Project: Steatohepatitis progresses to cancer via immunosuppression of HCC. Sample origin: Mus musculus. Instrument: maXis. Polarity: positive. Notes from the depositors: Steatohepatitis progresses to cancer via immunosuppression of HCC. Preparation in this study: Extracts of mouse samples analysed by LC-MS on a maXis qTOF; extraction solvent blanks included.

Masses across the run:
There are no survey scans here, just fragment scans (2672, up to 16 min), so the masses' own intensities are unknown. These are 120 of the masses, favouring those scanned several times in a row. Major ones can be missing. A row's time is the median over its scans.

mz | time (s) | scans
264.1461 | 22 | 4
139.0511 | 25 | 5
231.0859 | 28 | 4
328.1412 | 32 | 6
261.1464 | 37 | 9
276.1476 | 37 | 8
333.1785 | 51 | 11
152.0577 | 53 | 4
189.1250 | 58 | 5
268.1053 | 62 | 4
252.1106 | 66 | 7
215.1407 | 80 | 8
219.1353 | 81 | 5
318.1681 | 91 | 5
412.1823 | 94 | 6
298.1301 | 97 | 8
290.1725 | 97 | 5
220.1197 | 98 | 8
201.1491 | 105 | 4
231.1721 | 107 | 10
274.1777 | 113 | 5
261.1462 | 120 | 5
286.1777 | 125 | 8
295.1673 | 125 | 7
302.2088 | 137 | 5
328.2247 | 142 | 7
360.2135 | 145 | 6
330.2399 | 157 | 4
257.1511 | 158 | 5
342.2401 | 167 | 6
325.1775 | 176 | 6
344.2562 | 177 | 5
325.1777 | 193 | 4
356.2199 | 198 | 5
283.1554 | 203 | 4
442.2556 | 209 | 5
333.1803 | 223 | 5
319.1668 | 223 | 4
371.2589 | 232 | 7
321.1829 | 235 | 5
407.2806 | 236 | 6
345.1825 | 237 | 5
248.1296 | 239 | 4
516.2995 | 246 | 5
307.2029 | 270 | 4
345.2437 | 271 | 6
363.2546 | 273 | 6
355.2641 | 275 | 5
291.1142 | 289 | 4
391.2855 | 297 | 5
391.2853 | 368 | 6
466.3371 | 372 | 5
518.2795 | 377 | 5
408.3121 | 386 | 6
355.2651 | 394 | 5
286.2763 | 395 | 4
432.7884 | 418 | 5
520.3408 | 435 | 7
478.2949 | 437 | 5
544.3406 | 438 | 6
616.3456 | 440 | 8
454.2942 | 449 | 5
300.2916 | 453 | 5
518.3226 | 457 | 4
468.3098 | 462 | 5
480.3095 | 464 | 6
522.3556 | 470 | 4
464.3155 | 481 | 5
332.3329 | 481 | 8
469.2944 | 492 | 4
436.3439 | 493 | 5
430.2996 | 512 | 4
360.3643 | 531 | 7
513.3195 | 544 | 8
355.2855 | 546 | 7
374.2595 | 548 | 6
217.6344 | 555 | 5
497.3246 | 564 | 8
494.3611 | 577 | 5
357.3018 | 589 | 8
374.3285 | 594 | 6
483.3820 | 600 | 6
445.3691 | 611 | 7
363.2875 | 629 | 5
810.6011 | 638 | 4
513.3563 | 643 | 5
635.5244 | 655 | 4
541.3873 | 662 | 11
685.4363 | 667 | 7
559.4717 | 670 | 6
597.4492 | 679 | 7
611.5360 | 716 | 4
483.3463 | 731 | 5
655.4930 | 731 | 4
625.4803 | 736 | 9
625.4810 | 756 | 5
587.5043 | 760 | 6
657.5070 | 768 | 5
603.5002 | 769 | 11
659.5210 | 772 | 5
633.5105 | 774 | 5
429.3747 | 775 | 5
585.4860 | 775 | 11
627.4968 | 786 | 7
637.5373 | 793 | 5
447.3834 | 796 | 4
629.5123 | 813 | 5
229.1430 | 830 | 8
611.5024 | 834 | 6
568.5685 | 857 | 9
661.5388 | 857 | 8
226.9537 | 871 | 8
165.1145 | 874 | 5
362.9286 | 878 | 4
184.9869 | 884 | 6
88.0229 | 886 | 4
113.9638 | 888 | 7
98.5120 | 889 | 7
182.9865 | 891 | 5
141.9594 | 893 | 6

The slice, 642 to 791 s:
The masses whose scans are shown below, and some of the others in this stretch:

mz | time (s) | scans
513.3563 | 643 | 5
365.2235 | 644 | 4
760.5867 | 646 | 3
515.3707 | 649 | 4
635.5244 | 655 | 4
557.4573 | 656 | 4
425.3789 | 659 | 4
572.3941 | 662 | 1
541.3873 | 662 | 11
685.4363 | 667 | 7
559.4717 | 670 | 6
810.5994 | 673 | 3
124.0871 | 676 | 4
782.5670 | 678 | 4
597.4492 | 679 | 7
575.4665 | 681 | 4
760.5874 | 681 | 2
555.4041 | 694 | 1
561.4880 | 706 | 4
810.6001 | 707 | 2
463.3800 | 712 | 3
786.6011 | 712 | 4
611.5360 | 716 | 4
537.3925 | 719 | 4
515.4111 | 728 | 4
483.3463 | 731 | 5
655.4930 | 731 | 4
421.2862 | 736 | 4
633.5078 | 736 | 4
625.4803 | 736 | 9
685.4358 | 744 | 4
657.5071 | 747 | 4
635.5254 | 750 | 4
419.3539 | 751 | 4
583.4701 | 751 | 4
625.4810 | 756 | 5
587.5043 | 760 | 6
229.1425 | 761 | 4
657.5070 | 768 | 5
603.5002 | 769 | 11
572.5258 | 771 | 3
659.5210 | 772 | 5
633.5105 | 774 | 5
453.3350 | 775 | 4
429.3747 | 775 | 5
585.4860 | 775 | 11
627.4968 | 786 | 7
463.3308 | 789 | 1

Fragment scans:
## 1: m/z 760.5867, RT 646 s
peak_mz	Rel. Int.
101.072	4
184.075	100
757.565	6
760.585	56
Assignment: Fragments are those of a phosphatidylcholine. Mass fits PC 34:1, C42H82NO8P, as [M+H]+. Sum composition; the individual chains are not resolved.

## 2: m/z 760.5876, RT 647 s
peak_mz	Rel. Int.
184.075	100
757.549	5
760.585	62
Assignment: [M+H]+ of PC 34:1, C42H82NO8P (rule-based lipid annotation).

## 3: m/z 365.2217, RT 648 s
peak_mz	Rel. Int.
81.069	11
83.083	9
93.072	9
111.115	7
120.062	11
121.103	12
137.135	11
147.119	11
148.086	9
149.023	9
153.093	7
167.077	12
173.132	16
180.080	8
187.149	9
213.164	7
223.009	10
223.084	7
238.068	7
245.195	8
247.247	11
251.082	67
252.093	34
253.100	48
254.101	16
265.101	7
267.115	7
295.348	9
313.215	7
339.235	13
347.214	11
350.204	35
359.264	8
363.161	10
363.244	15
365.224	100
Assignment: Tentatively 1-(methylamino)-4-(octylamino)anthracene-9,10-dione, CCCCCCCCNc1ccc(NC)c2c1C(=O)c1ccccc1C2=O or a related isomer (C23H28N2O2, [M+H]+). Class: Anthracenes. This scan alone may not settle the call.
Annotated peaks:
365.224 C23H29N2O2+ precursor
347.214 C23H27N2O+ (loss of H2O)
267.115 C16H15N2O2+ (loss of C7H14)
253.100 C15H13N2O2+
251.082 C15H11N2O2+
213.164 C16H21+
187.149 C14H19+
180.080 C13H10N+
173.132 C13H17+
153.093 C9H13O2+
147.119 C11H15+
137.135 C10H17+
121.103 C9H13+
93.072 C7H9+
81.069 C6H9+
Structure candidates for C23H28N2O2 [M+H]+, most likely first:
29% 1-(methylamino)-4-(octylamino)anthracene-9,10-dione, CCCCCCCCNc1ccc(NC)c2c1C(=O)c1ccccc1C2=O
16% 1-(2-ethylhexylamino)-4-(methylamino)anthracene-9,10-dione, CCCCC(CC)CNc1ccc(NC)c2c1C(=O)c1ccccc1C2=O
55% other

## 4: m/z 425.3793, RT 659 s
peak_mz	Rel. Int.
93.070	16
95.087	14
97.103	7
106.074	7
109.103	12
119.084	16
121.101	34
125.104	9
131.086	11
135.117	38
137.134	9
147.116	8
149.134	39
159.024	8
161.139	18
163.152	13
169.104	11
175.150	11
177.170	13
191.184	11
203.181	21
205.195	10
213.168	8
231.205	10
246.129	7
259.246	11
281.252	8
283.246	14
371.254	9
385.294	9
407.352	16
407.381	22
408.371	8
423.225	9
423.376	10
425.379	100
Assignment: Composition C30H49O+; not identified further.
Annotated peaks:
283.246 C21H31+
259.246 C19H31+
205.195 C15H25+
203.181 C15H23+
175.150 C13H19+
149.134 C11H17+
147.116 C11H15+
137.134 C10H17+
135.117 C10H15+
131.086 C10H11+
121.101 C9H13+
119.084 C9H11+
109.103 C8H13+
97.103 C7H13+
95.087 C7H11+
93.070 C7H9+
Structure candidates, most likely first:
7% Lupenone, C=C(C)C1CCC2(C)CCC3(C)C(CCC4C5(C)CCC(=O)C(C)(C)C5CCC43C)C12 as [M+H]+
4% C=C(C)C1CCC=C2CCC3(C)C(CCC4C5(C)CCC(O)C(C)(C)C5CCC43C)C21 as [M+H]+
3% Uvaol, CC1CCC2(CO)CCC3(C)C(=CCC4C5(C)CCC(O)C(C)(C)C5CCC43C)C2C1C as [M+H-H2O]+
3% CC1CCC2(C)CCC3(C)C(=CCC4C5(C)CCCC(C)(C)C5CCC43C)C2C1C=O as [M+H]+
83% other

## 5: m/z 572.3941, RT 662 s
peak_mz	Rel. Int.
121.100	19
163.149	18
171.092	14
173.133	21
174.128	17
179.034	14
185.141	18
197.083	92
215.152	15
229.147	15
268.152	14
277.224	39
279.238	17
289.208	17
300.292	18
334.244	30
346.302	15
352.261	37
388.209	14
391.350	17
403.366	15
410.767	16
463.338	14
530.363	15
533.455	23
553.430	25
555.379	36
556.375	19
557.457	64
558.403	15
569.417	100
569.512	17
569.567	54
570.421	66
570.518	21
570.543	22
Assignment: Best ion formula, uncertain: C34H54NO6+. This scan alone may not settle the call.

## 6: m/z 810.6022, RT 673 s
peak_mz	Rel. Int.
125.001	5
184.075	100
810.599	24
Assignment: Lipid: PC 38:4 (C46H84NO8P, [M+H]+).
Annotated peaks:
810.599 C46H85NO8P+ precursor
125.001 C2H6O4P+

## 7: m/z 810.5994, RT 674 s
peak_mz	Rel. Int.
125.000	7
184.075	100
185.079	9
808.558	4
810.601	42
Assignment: Likely formula C46H84NO8P ([M+H]+, ion C46H85NO8P+). Class: Glycerophospholipids.
Annotated peaks:
810.601 C46H85NO8P+ precursor
125.000 C2H6O4P+

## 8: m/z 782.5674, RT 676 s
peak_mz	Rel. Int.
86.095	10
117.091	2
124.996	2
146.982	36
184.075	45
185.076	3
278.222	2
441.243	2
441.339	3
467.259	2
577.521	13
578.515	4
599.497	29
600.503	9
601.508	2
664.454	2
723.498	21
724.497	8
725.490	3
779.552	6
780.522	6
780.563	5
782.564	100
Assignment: Composition C42H82NNaO8P+; not identified further. Class: Glycerophospholipids.
Annotated peaks:
782.564 C42H82NNaO8P+ precursor
724.497 C38H72NNaO8P+ (loss of C4H10)
723.498 C39H73NaO8P+ (loss of C3H9N)
146.982 C2H5NaO4P+
117.091 C6H13O2+
86.095 C5H12N+

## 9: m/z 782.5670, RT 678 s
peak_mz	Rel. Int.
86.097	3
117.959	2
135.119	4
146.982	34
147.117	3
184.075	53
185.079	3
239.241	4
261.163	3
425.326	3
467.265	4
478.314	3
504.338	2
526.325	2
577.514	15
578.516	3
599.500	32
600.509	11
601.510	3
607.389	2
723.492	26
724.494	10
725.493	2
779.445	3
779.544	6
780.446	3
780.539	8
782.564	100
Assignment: Composition C42H82NNaO8P+; not identified further. Class: Glycerophospholipids.
Annotated peaks:
782.564 C42H82NNaO8P+ precursor
723.492 C39H73NaO8P+ (loss of C3H9N)
526.325 C26H50NNaO6P+
146.982 C2H5NaO4P+
86.097 C5H12N+

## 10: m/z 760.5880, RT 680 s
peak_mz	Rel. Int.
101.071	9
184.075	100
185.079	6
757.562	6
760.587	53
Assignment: Fragments are those of a phosphatidylcholine. Mass fits PC 34:1, C42H82NO8P, as [M+H]+.

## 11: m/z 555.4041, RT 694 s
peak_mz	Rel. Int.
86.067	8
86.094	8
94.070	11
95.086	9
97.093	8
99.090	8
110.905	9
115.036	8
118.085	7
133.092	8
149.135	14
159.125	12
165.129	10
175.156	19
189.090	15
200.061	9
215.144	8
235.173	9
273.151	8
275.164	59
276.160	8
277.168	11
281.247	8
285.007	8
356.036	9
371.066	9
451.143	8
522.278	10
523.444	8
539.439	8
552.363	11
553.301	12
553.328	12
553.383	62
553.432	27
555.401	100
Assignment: Fragments with one fitting formula: 118.085 C5H12NO2+, 99.090 C5H11N2+. No confident formula. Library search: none.

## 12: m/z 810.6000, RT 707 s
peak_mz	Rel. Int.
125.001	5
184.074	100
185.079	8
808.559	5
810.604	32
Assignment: Fragments are those of a phosphatidylcholine. Mass fits PC 38:4, C46H84NO8P, as [M+H]+.
Annotated peaks:
810.604 C46H85NO8P+ precursor
125.001 C2H6O4P+

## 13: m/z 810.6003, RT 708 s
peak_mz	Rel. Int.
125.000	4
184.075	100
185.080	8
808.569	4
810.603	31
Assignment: Likely formula C46H84NO8P ([M+H]+, ion C46H85NO8P+). Class: Glycerophospholipids.
Annotated peaks:
810.603 C46H85NO8P+ precursor
125.000 C2H6O4P+

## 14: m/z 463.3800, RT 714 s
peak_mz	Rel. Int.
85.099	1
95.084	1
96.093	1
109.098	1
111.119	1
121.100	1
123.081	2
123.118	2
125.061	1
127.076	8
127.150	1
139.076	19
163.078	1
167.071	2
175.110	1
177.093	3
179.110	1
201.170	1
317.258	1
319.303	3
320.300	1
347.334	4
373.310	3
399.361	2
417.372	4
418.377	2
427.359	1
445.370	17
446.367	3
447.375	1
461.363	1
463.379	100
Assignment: Composition C29H51O4+; not identified further.
Annotated peaks:
463.379 C29H51O4+ precursor
445.370 C29H49O3+ (loss of H2O)
427.359 C29H47O2+ (loss of 2 H2O)
417.372 C28H49O2+ (loss of CH2O2)
399.361 C28H47O+ (loss of CH2O2 + H2O)
373.310 C25H41O2+ (loss of C4H10O2)
347.334 C24H43O+
319.303 C22H39O+
177.093 C11H13O2+
167.071 C9H11O3+
163.078 C10H11O2+
139.076 C8H11O2+
127.150 C9H19+
127.076 C7H11O2+
125.061 C7H9O2+
123.118 C9H15+
123.081 C8H11O+
121.100 C9H13+
111.119 C8H15+

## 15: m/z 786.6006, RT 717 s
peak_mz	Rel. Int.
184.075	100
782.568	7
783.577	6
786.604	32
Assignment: Composition C44H85NO8P+; not identified further. Class: Glycerophospholipids.

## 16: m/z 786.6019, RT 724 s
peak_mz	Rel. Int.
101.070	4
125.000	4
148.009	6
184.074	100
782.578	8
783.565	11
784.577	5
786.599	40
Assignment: phosphatidylcholine; PC 36:2; C44H84NO8P; [M+H]+. Only the total of carbons and double bonds is known.
Annotated peaks:
786.599 C44H85NO8P+ precursor
125.000 C2H6O4P+

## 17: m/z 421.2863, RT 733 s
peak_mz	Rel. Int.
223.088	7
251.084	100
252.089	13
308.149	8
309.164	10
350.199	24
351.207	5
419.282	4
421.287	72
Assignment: Likely formula C27H36N2O2 ([M+H]+, ion C27H37N2O2+). Class: Anthracenes.
Annotated peaks:
421.287 C27H37N2O2+ precursor
351.207 C22H27N2O2+ (loss of C5H10)
309.164 C19H21N2O2+
251.084 C15H11N2O2+
223.088 C14H11N2O+
Structure candidates for C27H36N2O2 [M+H]+, most likely first:
10% 1-(2-ethylhexylamino)-4-(pentylamino)anthracene-9,10-dione, CCCCCNc1ccc(NCC(CC)CCCC)c2c1C(=O)c1ccccc1C2=O
9% CCCCCCCCNc1ccc(NCCCCC)c2c1C(=O)c1ccccc1C2=O (in silico)
9% CCCCC(CC)CNc1ccc(NCCC(C)C)c2c1C(=O)c1ccccc1C2=O
72% other

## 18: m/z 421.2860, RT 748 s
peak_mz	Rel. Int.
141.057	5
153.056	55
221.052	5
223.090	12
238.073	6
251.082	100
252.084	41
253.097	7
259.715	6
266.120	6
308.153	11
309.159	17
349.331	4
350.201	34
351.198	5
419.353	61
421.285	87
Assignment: Likely formula C27H36N2O2 ([M+H]+, ion C27H37N2O2+). Class: Anthracenes.
Annotated peaks:
421.285 C27H37N2O2+ precursor
309.159 C19H21N2O2+
266.120 C17H16NO2+
253.097 C15H13N2O2+
251.082 C15H11N2O2+
223.090 C14H11N2O+
Structure candidates for C27H36N2O2 [M+H]+, most likely first:
43% 1-(2-ethylhexylamino)-4-(pentylamino)anthracene-9,10-dione, CCCCCNc1ccc(NCC(CC)CCCC)c2c1C(=O)c1ccccc1C2=O
19% CCCCC(CC)CNc1ccc(NCCC(C)C)c2c1C(=O)c1ccccc1C2=O
38% other

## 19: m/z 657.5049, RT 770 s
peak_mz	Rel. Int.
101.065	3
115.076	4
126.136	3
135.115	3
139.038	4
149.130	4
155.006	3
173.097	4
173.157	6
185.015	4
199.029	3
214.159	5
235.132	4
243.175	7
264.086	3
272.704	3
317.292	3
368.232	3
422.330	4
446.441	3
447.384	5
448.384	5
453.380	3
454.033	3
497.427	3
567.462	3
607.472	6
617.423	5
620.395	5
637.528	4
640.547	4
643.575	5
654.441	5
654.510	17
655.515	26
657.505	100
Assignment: Best ion formula, uncertain: C39H70NaO6+. This ion alone may not settle the call.

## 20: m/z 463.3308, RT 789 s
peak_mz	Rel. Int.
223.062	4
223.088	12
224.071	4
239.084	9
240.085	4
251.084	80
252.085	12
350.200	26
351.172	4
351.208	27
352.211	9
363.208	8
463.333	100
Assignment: Tentatively 1,4-bis(octylamino)anthracene-9,10-dione, CCCCCCCCNc1ccc(NCCCCCCCC)c2c1C(=O)c1ccccc1C2=O or a related isomer (C30H42N2O2, [M+H]+). Class: Anthracenes.
Annotated peaks:
463.333 C30H43N2O2+ precursor
363.208 C23H27N2O2+
351.208 C22H27N2O2+
224.071 C14H10NO2+
223.088 C14H11N2O+
Structure candidates for C30H42N2O2 [M+H]+, most likely first:
26% 1,4-bis(octylamino)anthracene-9,10-dione, CCCCCCCCNc1ccc(NCCCCCCCC)c2c1C(=O)c1ccccc1C2=O
26% 1,4-bis(2-ethylhexylamino)anthracene-9,10-dione, CCCCC(CC)CNc1ccc(NCC(CC)CCCC)c2c1C(=O)c1ccccc1C2=O
48% other

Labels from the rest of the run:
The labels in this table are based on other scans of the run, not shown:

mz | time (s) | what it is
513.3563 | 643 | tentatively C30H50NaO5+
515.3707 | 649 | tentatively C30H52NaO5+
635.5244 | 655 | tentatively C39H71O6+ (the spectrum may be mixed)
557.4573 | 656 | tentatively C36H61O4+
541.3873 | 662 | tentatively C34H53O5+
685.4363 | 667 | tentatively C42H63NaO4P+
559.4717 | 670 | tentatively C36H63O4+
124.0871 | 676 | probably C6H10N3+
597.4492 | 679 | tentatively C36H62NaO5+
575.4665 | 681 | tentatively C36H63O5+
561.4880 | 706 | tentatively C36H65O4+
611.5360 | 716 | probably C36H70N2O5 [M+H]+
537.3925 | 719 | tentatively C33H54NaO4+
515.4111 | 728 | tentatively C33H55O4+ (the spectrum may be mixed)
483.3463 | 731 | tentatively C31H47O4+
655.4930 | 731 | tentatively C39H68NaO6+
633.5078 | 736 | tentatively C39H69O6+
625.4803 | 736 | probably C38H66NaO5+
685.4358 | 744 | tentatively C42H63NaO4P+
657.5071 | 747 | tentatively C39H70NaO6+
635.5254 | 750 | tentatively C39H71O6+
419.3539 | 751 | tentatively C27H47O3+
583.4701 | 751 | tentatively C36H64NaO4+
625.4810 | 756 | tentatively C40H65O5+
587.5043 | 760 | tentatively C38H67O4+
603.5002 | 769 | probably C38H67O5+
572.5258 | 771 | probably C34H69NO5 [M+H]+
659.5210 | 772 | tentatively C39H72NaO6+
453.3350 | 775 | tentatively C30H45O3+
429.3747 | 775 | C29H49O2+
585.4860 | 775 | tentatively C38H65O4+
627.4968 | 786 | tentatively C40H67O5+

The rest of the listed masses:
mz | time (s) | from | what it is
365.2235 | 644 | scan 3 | tentatively 1-(methylamino)-4-(octylamino)anthracene-9,10-dione or an isomer, C23H28N2O2 [M+H]+, usually a lab contaminant
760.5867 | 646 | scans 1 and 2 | PC 34:1, C42H82NO8P [M+H]+
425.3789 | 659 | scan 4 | C30H49O+
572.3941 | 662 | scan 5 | tentatively C34H54NO6+
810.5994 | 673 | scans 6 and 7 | PC 38:4, C46H84NO8P [M+H]+
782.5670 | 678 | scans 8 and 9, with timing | probably [M+Na]+ of the molecule that gives 760.5874 (PC 34:1)
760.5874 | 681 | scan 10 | PC 34:1, C42H82NO8P [M+H]+
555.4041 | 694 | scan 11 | not assigned
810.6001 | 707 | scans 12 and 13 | PC 38:4, C46H84NO8P [M+H]+
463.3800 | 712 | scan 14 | C29H51O4+
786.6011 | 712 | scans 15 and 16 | PC 36:2, C44H84NO8P [M+H]+
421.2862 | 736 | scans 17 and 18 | probably C27H36N2O2 [M+H]+
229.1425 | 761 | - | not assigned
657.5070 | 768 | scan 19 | tentatively C39H70NaO6+
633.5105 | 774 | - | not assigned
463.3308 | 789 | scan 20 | tentatively 1,4-bis(octylamino)anthracene-9,10-dione or an isomer, C30H42N2O2 [M+H]+, usually a lab contaminant

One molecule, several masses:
- At 681 s, 2 masses probably come from one molecule, PC 34:1 (C42H82NO8P): 760.5874 [M+H]+ and 782.5670 [M+Na]+.